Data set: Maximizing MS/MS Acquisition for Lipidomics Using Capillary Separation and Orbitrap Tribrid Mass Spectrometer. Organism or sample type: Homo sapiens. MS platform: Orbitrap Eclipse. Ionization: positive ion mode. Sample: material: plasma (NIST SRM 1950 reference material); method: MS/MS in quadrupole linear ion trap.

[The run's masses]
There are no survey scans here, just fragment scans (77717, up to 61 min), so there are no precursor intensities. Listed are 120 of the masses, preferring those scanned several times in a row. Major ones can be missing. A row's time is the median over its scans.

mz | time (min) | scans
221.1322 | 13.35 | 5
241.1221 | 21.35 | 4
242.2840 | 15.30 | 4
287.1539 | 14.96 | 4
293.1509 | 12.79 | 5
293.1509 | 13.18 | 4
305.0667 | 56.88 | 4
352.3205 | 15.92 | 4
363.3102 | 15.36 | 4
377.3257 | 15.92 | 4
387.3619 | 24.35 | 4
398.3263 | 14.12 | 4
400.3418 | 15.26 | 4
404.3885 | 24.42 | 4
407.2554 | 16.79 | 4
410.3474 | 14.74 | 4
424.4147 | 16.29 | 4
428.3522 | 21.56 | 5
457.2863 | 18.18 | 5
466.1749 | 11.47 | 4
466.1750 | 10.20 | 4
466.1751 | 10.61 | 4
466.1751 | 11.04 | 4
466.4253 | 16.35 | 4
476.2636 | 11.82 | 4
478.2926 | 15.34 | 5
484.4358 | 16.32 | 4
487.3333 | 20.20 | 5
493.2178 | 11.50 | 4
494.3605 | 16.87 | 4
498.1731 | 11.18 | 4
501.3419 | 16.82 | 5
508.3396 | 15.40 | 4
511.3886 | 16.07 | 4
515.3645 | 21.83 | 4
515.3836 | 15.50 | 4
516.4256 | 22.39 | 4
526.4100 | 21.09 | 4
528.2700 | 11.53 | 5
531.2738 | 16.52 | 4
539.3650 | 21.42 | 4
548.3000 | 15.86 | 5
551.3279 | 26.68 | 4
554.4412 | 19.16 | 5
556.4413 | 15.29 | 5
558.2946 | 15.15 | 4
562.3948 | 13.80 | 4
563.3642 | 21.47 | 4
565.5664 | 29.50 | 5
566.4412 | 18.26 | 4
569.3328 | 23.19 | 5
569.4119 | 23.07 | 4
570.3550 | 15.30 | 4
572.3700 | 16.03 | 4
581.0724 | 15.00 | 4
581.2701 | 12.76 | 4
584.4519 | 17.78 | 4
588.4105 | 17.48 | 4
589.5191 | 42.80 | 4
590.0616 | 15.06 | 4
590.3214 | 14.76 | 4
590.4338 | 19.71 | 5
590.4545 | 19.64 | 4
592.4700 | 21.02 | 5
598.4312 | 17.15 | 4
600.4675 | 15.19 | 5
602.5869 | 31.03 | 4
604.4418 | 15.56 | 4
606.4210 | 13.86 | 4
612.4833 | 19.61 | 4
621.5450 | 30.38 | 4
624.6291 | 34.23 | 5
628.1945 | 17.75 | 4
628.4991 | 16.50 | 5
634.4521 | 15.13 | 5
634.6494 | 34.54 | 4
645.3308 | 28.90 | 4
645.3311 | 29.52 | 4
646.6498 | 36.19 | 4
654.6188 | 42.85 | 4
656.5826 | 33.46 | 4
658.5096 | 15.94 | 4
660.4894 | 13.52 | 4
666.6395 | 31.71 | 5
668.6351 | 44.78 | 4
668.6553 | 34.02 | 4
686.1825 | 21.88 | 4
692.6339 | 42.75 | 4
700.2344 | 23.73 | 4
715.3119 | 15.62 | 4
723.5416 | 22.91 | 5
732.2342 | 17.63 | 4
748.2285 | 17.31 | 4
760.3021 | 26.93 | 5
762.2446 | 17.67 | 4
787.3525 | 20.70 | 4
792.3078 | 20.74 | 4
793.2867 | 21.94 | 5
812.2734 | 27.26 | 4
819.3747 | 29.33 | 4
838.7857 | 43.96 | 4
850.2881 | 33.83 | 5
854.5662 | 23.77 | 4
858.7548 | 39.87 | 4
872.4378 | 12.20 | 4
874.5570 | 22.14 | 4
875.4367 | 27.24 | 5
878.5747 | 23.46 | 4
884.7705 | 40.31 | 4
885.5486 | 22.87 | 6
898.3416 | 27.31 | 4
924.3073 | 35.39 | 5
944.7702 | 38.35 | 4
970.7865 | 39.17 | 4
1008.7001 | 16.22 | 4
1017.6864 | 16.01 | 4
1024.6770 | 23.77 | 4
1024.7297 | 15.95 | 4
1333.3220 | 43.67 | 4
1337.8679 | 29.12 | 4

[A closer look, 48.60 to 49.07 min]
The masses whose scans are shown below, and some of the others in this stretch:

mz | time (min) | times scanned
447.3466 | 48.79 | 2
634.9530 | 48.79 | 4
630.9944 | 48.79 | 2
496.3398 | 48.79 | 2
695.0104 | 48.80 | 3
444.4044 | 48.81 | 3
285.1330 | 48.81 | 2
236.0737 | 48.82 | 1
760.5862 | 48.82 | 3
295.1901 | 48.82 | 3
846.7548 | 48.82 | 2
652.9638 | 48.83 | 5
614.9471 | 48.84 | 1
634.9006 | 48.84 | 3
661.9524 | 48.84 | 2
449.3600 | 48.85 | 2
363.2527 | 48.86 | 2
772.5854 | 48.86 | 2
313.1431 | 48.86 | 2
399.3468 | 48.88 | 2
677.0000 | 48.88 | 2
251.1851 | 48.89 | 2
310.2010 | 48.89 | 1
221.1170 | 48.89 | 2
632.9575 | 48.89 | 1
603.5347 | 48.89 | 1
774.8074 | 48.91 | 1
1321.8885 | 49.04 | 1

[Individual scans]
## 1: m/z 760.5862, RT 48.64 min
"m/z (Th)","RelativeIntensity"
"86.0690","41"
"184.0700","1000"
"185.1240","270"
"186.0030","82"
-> The ion is C42H83NO8P+.

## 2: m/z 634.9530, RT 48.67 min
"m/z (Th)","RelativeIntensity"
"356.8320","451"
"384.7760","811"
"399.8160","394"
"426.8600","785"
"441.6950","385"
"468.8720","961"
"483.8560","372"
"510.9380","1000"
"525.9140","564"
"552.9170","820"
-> Reads as inorganic or metal-containing ion.

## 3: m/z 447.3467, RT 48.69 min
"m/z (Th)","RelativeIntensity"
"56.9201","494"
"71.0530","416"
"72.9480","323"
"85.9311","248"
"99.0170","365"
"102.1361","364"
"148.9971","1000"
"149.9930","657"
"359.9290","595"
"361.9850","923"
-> Ion formula probably C28H47O4+. Some main peaks are unassigned, so the spectrum may be mixed.

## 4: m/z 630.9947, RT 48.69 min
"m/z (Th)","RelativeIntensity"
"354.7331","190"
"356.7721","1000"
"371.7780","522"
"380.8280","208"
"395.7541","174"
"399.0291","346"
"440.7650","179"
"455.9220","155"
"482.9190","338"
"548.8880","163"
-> Reads as inorganic or metal-containing ion.

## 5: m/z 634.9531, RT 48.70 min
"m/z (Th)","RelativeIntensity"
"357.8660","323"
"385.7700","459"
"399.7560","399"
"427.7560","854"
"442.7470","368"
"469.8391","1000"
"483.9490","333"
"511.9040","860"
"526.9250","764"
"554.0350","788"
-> Reads as inorganic or metal-containing ion.

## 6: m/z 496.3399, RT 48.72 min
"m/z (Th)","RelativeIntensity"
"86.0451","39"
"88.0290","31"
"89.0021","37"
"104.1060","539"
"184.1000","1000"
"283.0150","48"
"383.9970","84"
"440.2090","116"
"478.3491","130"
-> The ion is C24H51NO7P+. Class: Glycerophospholipids. A better scan would help confirm this.
Peaks:
- m/z 104.1060 C5H14NO+

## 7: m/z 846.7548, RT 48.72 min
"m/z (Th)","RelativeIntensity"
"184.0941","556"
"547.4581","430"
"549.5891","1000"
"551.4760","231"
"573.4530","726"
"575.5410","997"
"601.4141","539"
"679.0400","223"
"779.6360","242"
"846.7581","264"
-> Ion formula probably C53H100NO6+.

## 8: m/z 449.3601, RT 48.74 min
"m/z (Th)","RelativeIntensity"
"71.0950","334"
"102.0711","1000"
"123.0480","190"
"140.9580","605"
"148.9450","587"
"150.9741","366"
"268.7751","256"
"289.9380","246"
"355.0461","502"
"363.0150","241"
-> Ion formula probably C26H50NaO4+. This ion alone may not settle the call. Some main peaks are unassigned, so the spectrum may be mixed.

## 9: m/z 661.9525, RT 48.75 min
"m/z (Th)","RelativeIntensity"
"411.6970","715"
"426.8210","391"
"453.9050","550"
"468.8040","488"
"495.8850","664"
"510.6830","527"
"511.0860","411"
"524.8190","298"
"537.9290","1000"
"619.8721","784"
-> Reads as inorganic or metal-containing ion.

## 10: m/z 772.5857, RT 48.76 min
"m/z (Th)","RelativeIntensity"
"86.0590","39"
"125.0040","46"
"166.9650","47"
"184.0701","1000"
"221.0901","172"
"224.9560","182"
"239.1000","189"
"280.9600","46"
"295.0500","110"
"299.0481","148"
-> The ion is C43H83NO8P+.

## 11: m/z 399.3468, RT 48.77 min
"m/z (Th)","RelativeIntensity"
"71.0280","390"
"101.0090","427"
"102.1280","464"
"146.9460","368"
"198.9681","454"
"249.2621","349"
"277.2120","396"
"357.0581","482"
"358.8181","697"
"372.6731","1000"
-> Ion formula probably C24H47O4+. A better scan would help confirm this. Some main peaks are unassigned, so the spectrum may be mixed.

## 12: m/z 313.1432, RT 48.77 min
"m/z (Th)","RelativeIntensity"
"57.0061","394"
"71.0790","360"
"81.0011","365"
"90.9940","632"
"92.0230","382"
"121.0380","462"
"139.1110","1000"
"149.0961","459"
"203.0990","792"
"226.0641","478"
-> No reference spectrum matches. No confident formula.

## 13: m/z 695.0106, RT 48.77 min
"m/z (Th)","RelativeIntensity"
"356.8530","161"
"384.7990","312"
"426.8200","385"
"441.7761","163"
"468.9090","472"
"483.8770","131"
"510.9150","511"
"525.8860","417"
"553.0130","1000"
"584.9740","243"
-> Reads as inorganic or metal-containing ion.

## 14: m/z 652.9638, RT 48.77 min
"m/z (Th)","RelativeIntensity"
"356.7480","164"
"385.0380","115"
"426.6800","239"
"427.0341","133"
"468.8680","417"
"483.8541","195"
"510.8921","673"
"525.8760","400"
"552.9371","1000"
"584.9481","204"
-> Reads as inorganic or metal-containing ion.

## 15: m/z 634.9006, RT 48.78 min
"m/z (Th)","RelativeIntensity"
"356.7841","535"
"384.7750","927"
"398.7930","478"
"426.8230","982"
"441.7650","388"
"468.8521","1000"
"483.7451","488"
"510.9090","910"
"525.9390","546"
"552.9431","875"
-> Reads as inorganic or metal-containing ion.

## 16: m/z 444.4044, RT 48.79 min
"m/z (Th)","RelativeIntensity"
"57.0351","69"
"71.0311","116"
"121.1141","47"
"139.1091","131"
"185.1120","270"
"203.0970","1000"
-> The ion is C26H54NO4+. A better scan would help confirm this. Some main peaks are unassigned, so the spectrum may be mixed.

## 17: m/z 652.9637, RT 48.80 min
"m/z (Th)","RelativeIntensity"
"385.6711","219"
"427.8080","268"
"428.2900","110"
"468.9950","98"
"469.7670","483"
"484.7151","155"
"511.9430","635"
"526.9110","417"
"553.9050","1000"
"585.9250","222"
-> Reads as inorganic or metal-containing ion.

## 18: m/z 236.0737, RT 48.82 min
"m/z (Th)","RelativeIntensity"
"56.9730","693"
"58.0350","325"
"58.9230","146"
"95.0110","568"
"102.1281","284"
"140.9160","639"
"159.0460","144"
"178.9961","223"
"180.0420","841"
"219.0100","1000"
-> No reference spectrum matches. No confident formula.

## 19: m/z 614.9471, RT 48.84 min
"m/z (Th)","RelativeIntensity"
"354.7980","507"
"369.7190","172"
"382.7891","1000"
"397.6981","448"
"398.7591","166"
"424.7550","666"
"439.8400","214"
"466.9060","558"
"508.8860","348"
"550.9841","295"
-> Reads as inorganic or metal-containing ion.

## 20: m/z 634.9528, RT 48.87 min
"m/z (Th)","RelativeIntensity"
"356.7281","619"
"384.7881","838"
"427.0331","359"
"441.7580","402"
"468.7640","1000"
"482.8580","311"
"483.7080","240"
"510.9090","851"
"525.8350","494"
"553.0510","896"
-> Reads as inorganic or metal-containing ion.

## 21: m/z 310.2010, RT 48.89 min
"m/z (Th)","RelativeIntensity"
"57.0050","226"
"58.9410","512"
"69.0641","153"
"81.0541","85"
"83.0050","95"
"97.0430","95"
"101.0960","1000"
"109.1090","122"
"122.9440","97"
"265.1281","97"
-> Ion formula probably C17H28NO4+.

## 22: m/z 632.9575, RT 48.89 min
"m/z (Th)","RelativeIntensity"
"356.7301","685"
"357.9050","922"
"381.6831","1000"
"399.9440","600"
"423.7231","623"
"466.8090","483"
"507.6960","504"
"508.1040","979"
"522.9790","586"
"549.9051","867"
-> Reads as inorganic or metal-containing ion.

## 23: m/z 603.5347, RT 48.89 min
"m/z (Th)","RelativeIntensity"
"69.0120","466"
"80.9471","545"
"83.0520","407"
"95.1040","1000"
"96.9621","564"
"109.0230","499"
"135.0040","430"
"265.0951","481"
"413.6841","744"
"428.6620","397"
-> Ion formula probably C39H71O4+. A better scan would help confirm this.

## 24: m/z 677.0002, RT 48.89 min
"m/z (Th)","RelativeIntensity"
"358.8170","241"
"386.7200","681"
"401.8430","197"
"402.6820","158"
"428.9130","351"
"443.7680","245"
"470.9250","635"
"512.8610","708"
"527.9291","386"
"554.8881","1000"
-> Reads as inorganic or metal-containing ion.

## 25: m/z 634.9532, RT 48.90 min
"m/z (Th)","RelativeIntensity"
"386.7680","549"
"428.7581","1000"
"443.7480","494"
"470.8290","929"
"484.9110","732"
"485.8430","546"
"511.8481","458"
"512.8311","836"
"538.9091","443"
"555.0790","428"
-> Reads as inorganic or metal-containing ion.

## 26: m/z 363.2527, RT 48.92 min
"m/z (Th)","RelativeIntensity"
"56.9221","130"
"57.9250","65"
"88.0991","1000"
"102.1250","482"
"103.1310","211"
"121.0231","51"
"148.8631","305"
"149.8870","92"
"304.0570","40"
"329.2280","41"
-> Ion formula probably C22H35O4+. A better scan would help confirm this. Some main peaks are unassigned, so the spectrum may be mixed.

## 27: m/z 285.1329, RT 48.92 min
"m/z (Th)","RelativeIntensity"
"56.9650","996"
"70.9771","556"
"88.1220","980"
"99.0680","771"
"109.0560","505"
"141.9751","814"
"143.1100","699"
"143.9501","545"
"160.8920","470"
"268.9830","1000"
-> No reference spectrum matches. No confident formula.

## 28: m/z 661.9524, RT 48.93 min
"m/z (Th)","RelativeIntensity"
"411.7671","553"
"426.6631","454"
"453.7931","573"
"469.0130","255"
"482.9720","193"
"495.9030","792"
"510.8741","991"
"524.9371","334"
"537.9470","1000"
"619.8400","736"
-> Reads as inorganic or metal-containing ion.

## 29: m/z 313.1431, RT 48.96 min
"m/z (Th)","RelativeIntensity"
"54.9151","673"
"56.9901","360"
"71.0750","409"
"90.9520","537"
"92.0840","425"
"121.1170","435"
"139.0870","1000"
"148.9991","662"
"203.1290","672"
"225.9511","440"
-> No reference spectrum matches. No confident formula.

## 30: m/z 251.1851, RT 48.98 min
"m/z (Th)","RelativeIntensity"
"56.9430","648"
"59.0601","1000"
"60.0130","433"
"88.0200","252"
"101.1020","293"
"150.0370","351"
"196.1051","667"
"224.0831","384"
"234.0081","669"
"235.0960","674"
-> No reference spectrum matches. No confident formula.

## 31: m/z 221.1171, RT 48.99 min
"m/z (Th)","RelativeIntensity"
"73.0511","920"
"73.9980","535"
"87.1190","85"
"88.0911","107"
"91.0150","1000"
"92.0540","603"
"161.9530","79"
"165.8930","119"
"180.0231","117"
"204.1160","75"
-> Ion formula probably C13H17O3+. A better scan would help confirm this. Some main peaks are unassigned, so the spectrum may be mixed.

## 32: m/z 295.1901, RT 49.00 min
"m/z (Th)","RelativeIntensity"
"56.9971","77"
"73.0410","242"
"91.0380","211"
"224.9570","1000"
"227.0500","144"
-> Reads as siloxane background ion. A better scan would help confirm this.

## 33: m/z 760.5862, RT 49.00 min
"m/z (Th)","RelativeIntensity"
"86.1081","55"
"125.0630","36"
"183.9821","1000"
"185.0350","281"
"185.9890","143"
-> The ion is C42H83NO8P+. A better scan would help confirm this. Some main peaks are unassigned, so the spectrum may be mixed.

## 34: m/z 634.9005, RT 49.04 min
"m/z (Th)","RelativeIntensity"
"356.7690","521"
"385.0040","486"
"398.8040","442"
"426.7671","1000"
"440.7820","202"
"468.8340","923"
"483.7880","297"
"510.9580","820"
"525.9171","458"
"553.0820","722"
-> Reads as inorganic or metal-containing ion.

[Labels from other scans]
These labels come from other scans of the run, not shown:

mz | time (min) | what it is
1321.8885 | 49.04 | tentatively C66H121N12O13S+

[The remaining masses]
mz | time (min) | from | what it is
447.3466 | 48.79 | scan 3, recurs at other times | tentatively C28H47O4+ (the spectrum may be mixed) (perhaps background, or a peak's tail)
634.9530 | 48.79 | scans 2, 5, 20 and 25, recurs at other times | probably an inorganic or metal-containing ion (perhaps background, or a peak's tail)
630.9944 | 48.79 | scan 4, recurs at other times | probably an inorganic or metal-containing ion (perhaps background, or a peak's tail)
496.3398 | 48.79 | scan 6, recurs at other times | probably C24H51NO7P+ (perhaps background, or a peak's tail)
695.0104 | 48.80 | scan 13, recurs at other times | probably an inorganic or metal-containing ion (perhaps background, or a peak's tail)
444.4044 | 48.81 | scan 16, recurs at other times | probably C26H54NO4+ (the spectrum may be mixed) (perhaps background, or a peak's tail)
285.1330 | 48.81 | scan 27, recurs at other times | unknown (perhaps background, or a peak's tail)
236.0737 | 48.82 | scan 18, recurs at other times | unknown (perhaps background, or a peak's tail)
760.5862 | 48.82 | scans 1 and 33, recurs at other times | probably C42H83NO8P+ (perhaps background, or a peak's tail)
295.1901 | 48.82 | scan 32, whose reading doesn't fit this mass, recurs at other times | unknown (perhaps background, or a peak's tail)
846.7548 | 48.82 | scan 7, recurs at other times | tentatively C53H100NO6+ (perhaps background, or a peak's tail)
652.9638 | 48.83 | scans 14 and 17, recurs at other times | probably an inorganic or metal-containing ion (perhaps background, or a peak's tail)
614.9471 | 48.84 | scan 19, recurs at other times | probably an inorganic or metal-containing ion (perhaps background, or a peak's tail)
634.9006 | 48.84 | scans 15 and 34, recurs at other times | probably an inorganic or metal-containing ion (perhaps background, or a peak's tail)
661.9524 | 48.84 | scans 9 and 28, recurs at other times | probably an inorganic or metal-containing ion (perhaps background, or a peak's tail)
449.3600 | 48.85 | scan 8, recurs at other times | tentatively C26H50NaO4+ (the spectrum may be mixed) (perhaps background, or a peak's tail)
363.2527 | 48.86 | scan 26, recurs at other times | tentatively C22H35O4+ (the spectrum may be mixed) (perhaps background, or a peak's tail)
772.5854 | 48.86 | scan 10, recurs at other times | probably C43H83NO8P+ (perhaps background, or a peak's tail)
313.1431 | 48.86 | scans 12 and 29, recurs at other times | unknown (perhaps background, or a peak's tail)
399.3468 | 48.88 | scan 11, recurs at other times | tentatively C24H47O4+ (the spectrum may be mixed) (perhaps background, or a peak's tail)
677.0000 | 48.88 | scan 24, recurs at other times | probably an inorganic or metal-containing ion (perhaps background, or a peak's tail)
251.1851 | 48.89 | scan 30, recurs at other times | unknown (perhaps background, or a peak's tail)
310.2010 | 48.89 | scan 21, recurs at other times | tentatively C17H28NO4+ (perhaps background, or a peak's tail)
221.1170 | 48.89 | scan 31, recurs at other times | tentatively C13H17O3+ (the spectrum may be mixed) (perhaps background, or a peak's tail)
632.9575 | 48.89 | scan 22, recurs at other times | probably an inorganic or metal-containing ion (perhaps background, or a peak's tail)
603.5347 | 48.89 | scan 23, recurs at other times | tentatively C39H71O4+ (perhaps background, or a peak's tail)
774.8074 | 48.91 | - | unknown